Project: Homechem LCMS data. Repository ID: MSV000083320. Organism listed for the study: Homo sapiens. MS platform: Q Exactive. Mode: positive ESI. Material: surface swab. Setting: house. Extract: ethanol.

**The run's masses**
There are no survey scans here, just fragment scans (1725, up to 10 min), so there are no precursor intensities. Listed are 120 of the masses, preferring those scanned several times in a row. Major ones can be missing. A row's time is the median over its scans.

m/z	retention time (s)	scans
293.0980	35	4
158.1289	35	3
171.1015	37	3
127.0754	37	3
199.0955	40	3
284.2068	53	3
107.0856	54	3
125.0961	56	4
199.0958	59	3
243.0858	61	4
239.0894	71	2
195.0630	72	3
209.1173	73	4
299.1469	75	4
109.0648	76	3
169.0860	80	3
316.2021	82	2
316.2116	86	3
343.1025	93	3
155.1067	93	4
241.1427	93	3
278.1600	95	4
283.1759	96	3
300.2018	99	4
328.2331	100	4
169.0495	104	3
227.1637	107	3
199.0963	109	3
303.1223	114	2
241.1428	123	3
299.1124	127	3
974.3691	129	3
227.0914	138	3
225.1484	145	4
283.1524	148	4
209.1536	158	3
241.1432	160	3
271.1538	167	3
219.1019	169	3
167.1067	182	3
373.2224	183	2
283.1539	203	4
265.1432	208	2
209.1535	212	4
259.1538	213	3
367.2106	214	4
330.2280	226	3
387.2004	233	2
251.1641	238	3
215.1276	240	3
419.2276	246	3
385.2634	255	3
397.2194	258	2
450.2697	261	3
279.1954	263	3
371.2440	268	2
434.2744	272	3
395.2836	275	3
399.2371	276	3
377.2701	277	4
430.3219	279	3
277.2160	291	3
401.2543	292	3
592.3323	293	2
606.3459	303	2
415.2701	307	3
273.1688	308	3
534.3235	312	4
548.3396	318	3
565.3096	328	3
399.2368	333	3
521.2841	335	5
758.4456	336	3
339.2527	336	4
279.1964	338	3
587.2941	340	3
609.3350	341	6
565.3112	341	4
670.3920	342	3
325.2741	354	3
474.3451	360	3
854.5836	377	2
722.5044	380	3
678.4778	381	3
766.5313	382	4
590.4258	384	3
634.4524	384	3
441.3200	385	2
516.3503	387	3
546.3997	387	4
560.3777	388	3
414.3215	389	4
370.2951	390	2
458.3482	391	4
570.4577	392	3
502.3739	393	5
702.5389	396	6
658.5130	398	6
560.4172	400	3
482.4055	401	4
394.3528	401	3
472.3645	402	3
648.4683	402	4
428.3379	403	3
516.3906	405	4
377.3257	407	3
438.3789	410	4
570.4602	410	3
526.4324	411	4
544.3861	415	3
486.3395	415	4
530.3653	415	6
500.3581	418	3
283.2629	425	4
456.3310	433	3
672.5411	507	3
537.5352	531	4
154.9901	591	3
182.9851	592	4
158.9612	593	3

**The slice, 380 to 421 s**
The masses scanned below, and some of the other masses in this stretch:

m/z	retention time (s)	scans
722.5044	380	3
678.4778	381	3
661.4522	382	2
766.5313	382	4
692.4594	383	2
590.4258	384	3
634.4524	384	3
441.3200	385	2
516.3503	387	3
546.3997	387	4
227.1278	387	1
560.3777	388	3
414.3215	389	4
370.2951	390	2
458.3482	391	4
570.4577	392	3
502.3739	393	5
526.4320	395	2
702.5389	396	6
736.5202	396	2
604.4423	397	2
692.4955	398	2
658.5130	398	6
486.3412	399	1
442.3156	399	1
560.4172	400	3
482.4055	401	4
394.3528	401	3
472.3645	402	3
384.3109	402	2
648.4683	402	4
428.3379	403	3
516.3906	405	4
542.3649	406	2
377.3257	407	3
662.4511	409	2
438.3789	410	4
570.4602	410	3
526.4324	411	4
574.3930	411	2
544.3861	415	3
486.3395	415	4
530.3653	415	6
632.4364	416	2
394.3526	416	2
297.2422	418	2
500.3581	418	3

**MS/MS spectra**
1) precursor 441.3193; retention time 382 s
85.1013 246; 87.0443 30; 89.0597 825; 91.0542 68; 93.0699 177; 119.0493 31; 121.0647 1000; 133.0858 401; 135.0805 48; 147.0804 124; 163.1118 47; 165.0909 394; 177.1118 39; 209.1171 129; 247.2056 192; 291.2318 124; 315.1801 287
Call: C25H45O6+; most likely C25H44O6 as [M+H]+. No structure assigned. Confidence 0.98. Class: Benzene and substituted derivatives.
Chance of each structure for C25H44O6 [M+H]+:
  23% CCCCCCC(C)(C)c1ccc(OCCOCCOCCOCCOCCO)cc1
  22% CCCCCCCCCc1ccc(OCCOCCOCCOCCOCCO)cc1
  55% something else

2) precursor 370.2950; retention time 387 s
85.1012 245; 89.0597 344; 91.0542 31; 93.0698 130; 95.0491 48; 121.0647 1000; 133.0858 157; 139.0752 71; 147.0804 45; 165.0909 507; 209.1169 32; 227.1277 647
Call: C21H40NO4+; most likely C21H36O4 as [M+NH4]+. No structure assigned. Confidence 0.99. Class: Phenol ethers.
Chance of each structure for C21H36O4 [M+NH4]+:
  29% CCCCCCC(C)(C)c1ccc(OCCOCCOCCO)cc1
  71% something else

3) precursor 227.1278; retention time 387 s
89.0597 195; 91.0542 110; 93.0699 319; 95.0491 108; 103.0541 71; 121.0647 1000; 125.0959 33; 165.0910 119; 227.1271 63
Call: Peaks explained: 121.0647 C8H9O+, 93.0699 C7H9+. Composition C12H19O4+; not identified further. Confidence 1.00. Class: Phenol ethers. May be an in-source fragment.

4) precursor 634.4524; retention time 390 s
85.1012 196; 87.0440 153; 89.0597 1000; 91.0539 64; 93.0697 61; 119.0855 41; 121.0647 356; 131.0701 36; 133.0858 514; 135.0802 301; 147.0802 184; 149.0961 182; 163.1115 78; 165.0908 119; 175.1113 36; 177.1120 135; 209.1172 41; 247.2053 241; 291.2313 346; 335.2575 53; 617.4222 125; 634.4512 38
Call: Tentative: Nonoxynol-9 (C33H60O10, [M+NH4]+), CCCCCCCCCc1ccc(OCCOCCOCCOCCOCCOCCOCCOCCOCCO)cc1, or a close isomer. Class: Benzenoids > Phenol ethers.

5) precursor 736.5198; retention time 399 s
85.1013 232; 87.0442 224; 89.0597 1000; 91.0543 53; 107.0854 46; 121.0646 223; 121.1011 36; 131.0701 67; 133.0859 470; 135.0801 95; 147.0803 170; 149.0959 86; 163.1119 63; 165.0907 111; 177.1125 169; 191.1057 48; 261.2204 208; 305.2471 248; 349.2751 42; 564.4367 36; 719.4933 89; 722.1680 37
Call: Fragment formulas: 133.0859 C6H13O3+, 89.0597 C4H9O2+. C38H74NO12+; most likely C38H70O12 as [M+NH4]+. No structure assigned. Confidence 0.80. Class: Phenol ethers.
Chance of each structure for C38H70O12 [M+NH4]+:
  12% CCCCCCCCCCc1ccc(OCCOCCOCCOCCOCCOCCOCCOCCOCCOCCOCCO)cc1 (in silico)
  88% something else

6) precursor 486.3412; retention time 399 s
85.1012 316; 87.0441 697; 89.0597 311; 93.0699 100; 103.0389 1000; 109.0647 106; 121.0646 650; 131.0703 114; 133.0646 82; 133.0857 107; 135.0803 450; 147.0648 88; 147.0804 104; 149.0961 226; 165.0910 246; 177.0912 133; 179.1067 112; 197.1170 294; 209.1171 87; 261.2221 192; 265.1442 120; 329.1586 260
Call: C26H48NO7+; most likely C26H44O7 as [M+NH4]+. No structure assigned. Confidence 0.77.

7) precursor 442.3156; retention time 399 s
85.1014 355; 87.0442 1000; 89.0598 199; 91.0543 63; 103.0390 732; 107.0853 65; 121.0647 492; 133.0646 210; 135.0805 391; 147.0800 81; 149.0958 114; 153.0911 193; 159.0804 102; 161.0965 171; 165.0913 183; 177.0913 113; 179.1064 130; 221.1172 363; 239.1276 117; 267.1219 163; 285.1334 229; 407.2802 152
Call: C24H44NO6+; most likely C24H40O6 as [M+NH4]+. No structure assigned. Confidence 0.71.

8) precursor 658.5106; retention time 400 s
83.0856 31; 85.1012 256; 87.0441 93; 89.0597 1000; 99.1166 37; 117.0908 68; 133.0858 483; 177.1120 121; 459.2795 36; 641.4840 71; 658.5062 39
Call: Tentatively C13-Alcohol-10-ethoxylate, CCCCCCCCCCCCCOCCOCCOCCOCCOCCOCCOCCOCCOCCOCCO or a related isomer (C33H68O11, [M+NH4]+). Confidence 0.52. Class: Organooxygen compounds.
Chance of each structure for C33H68O11 [M+NH4]+:
  41% C13-Alcohol-10-ethoxylate, CCCCCCCCCCCCCOCCOCCOCCOCCOCCOCCOCCOCCOCCOCCO
  5% CC(C)CCCCCCCCCCOCCOCCOCCOCCOCCOCCOCCOCCOCCOCCO
  54% something else

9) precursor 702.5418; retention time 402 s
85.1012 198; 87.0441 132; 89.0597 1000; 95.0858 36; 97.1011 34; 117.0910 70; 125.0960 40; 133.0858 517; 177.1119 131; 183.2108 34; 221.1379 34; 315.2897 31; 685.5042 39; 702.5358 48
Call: Low-mass fragments fit 133.0858 C6H13O3+, 117.0910 C6H13O2+, 89.0597 C4H9O2+, 87.0441 C4H7O2+, 85.1012 C6H13+. Possible markers: 133.0858 (polyethylene glycol unit), 89.0597 (polyethylene glycol unit). No formula scored well. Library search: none.

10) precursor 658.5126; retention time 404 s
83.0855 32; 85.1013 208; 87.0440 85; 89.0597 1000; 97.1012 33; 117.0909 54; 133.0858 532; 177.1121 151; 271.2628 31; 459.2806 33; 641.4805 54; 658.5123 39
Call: Tentatively C13-Alcohol-10-ethoxylate, CCCCCCCCCCCCCOCCOCCOCCOCCOCCOCCOCCOCCOCCOCCO or a related isomer (C33H68O11, [M+NH4]+). Confidence 0.52. Class: Organooxygen compounds.
Chance of each structure for C33H68O11 [M+NH4]+:
  41% C13-Alcohol-10-ethoxylate, CCCCCCCCCCCCCOCCOCCOCCOCCOCCOCCOCCOCCOCCOCCO
  5% CC(C)CCCCCCCCCCOCCOCCOCCOCCOCCOCCOCCOCCOCCOCCO
  54% something else

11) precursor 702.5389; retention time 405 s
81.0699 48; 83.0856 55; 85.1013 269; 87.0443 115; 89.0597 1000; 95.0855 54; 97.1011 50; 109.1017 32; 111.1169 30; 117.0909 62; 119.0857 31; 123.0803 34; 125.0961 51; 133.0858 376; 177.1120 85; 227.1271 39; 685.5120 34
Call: C35H76NO12+; most likely C35H72O12 as [M+NH4]+. No structure assigned. Confidence 0.78.
Chance of each structure for C35H72O12 [M+NH4]+:
  47% CCCCCCCCCCCCCOCCOCCOCCOCCOCCOCCOCCOCCOCCOCCOCCO
  4% CC(C)CCCCCCCCCCOCCOCCOCCOCCOCCOCCOCCOCCOCCOCCOCCO
  49% something else

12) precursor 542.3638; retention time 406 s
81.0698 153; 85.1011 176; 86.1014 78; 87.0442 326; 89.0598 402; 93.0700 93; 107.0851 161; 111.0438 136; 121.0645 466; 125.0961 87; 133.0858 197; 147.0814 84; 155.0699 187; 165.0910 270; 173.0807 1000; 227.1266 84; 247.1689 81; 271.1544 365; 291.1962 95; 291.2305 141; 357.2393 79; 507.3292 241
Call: Low-mass fragments fit 133.0858 C6H13O3+, 121.0645 C8H9O+, 89.0598 C4H9O2+, 87.0442 C4H7O2+, 85.1011 C6H13+. Possible markers: 133.0858 (polyethylene glycol unit), 89.0598 (polyethylene glycol unit). No formula scored well. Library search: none.

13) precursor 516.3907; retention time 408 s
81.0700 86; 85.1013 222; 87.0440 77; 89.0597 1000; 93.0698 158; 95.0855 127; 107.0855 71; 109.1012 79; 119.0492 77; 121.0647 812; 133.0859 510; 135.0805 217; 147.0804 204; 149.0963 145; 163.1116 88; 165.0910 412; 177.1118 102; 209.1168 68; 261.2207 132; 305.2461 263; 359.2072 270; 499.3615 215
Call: Tentatively CCCCCCCCCCc1ccc(OCCOCCOCCOCCOCCOCCO)cc1 or a related isomer (C28H50O7, [M+NH4]+). Confidence 0.52.
Chance of each structure for C28H50O7 [M+NH4]+:
  30% CCCCCCCCCCc1ccc(OCCOCCOCCOCCOCCOCCO)cc1
  3% CCCCCCCC(C)(C)c1ccc(OCCOCCOCCOCCOCCOCCO)cc1 (in silico)
  67% something else

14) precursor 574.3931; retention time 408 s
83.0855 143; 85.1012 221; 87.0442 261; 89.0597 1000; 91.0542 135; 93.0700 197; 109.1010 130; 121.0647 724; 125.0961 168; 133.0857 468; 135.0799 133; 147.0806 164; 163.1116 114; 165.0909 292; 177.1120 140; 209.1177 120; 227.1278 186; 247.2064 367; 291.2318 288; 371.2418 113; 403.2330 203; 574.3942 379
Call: Tentative composition C30H56NO9+.

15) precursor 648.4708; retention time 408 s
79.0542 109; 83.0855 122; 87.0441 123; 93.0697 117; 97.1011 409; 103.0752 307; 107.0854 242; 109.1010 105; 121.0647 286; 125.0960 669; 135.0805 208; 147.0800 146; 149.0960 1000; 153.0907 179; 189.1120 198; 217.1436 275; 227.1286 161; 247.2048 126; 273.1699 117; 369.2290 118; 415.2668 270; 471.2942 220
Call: Low-mass fragments fit 121.0647 C8H9O+, 107.0854 C8H11+, 103.0752 C5H11O2+, 97.1011 C7H13+, 87.0441 C4H7O2+. No formula scored well. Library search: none.

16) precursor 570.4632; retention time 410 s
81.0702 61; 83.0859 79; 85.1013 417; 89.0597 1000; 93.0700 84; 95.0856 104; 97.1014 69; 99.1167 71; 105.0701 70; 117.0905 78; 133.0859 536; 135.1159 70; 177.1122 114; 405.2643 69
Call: Low-mass fragments fit 133.0859 C6H13O3+, 95.0856 C7H11+, 93.0700 C7H9+, 89.0597 C4H9O2+, 85.1013 C6H13+. Possible markers: 133.0859 (polyethylene glycol unit), 89.0597 (polyethylene glycol unit). No formula scored well. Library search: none.

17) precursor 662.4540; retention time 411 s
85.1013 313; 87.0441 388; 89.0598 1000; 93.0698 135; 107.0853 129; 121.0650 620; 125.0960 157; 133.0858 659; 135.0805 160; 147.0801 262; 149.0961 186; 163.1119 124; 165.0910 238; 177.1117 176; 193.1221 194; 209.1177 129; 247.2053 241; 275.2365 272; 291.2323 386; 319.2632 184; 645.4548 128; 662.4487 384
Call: Low-mass fragments fit 133.0858 C6H13O3+, 121.0650 C8H9O+, 89.0598 C4H9O2+, 87.0441 C4H7O2+, 85.1013 C6H13+. Possible markers: 133.0858 (polyethylene glycol unit), 89.0598 (polyethylene glycol unit). No formula scored well. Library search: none.

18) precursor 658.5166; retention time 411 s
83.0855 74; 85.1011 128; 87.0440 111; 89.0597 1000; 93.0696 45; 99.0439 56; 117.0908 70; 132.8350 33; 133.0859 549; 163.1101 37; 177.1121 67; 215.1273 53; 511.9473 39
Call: Low-mass fragments fit 133.0859 C6H13O3+, 89.0597 C4H9O2+, 87.0440 C4H7O2+, 85.1011 C6H13+, 83.0855 C6H11+. Possible markers: 133.0859 (polyethylene glycol unit), 89.0597 (polyethylene glycol unit). No formula scored well. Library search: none.

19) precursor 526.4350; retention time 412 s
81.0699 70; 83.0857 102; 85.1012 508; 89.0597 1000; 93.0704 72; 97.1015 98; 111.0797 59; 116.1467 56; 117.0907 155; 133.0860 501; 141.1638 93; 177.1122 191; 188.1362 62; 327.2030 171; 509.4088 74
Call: Low-mass fragments fit 133.0860 C6H13O3+, 117.0907 C6H13O2+, 89.0597 C4H9O2+, 85.1012 C6H13+, 83.0857 C6H11+. Possible markers: 133.0860 (polyethylene glycol unit), 89.0597 (polyethylene glycol unit). No formula scored well. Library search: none.

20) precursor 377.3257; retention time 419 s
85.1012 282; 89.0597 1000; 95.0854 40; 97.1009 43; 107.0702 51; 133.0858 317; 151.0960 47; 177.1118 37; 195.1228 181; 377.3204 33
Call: Composition C21H45O5+; not identified further. Confidence 1.00. Class: Organooxygen compounds.

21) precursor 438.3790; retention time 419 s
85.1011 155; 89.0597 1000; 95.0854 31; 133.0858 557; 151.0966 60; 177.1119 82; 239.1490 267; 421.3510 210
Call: C23H52NO6+; most likely C23H48O6 as [M+NH4]+. No structure assigned. Confidence 0.97. Class: Organooxygen compounds.

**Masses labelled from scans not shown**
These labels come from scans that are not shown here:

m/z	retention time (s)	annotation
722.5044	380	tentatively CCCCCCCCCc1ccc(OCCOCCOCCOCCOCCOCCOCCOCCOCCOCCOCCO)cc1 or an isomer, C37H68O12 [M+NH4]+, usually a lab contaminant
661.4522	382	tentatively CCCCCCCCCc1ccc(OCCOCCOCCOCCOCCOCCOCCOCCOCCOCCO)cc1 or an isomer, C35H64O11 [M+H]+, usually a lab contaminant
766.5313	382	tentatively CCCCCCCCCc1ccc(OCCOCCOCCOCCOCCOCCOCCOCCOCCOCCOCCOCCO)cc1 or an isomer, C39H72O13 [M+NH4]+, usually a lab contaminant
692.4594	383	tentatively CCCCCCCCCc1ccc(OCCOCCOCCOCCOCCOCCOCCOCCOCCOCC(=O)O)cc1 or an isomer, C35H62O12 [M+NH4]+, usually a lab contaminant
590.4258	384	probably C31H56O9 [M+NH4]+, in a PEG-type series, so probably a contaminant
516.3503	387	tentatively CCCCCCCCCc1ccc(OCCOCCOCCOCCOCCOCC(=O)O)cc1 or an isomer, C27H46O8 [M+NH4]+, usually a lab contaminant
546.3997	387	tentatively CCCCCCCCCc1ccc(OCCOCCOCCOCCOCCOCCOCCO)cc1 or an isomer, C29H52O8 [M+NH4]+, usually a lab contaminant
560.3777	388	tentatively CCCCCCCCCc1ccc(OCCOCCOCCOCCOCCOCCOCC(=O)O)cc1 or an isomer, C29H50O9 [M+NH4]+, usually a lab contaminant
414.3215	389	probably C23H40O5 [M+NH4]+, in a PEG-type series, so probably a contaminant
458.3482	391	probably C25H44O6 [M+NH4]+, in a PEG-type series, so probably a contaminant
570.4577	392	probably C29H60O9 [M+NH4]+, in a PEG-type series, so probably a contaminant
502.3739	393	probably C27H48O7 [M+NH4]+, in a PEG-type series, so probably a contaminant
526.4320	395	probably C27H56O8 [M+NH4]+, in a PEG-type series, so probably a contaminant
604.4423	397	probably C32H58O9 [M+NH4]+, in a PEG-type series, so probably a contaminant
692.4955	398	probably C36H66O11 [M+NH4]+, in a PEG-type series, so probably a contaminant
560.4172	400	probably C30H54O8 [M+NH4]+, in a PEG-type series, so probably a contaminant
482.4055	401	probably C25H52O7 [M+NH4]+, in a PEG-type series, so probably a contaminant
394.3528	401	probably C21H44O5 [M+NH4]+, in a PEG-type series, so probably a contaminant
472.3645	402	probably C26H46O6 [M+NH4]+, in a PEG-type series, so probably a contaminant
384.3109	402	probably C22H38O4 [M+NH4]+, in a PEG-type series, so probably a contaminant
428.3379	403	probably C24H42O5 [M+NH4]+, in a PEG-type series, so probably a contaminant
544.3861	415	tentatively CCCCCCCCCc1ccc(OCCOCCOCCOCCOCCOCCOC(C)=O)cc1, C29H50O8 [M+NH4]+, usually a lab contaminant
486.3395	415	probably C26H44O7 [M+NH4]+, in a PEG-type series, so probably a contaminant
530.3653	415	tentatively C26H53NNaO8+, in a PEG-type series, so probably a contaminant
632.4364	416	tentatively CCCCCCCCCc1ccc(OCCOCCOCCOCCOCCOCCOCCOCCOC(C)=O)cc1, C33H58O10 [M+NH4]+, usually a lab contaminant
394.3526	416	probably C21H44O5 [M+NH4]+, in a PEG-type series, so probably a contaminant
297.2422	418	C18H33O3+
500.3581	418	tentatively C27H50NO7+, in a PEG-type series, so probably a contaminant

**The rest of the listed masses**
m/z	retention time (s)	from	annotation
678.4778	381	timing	probably [M+NH4]+ of the molecule that gives 661.4522 (C35H64O11), usually a lab contaminant
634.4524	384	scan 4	tentatively Nonoxynol-9 or an isomer, C33H60O10 [M+NH4]+, usually a lab contaminant
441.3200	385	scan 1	probably C25H44O6 [M+H]+, in a PEG-type series, so probably a contaminant
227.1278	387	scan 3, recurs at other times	C12H19O4+ (perhaps background, or a peak's tail)
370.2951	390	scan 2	probably C21H36O4 [M+NH4]+, in a PEG-type series, so probably a contaminant
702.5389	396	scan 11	probably C35H72O12 [M+NH4]+
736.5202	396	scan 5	probably C38H70O12 [M+NH4]+, in a PEG-type series, so probably a contaminant
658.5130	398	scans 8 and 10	tentatively C13-Alcohol-10-ethoxylate or an isomer, C33H68O11 [M+NH4]+, usually a lab contaminant
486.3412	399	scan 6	probably C26H44O7 [M+NH4]+, in a PEG-type series, so probably a contaminant
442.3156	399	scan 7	probably C24H40O6 [M+NH4]+, in a PEG-type series, so probably a contaminant
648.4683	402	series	likely a PEG-type polymer or detergent, one of a series 44.026 Da apart in neutral mass
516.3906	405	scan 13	tentatively CCCCCCCCCCc1ccc(OCCOCCOCCOCCOCCOCCO)cc1 or an isomer, C28H50O7 [M+NH4]+, usually a lab contaminant
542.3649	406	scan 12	not assigned
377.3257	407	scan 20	C21H45O5+
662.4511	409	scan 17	not assigned
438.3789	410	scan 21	probably C23H48O6 [M+NH4]+, in a PEG-type series, so probably a contaminant
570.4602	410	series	likely a PEG-type polymer or detergent, one of a series 44.026 Da apart in neutral mass
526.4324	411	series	likely a PEG-type polymer or detergent, one of a series 44.026 Da apart in neutral mass
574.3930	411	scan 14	tentatively C30H56NO9+, in a PEG-type series, so probably a contaminant

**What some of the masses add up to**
- At 382 s, 2 masses probably come from one molecule, tentatively CCCCCCCCCc1ccc(OCCOCCOCCOCCOCCOCCOCCOCCOCCOCCO)cc1 or an isomer (C35H64O11), usually a lab contaminant: 661.4522 [M+H]+ and 678.4778 [M+NH4]+.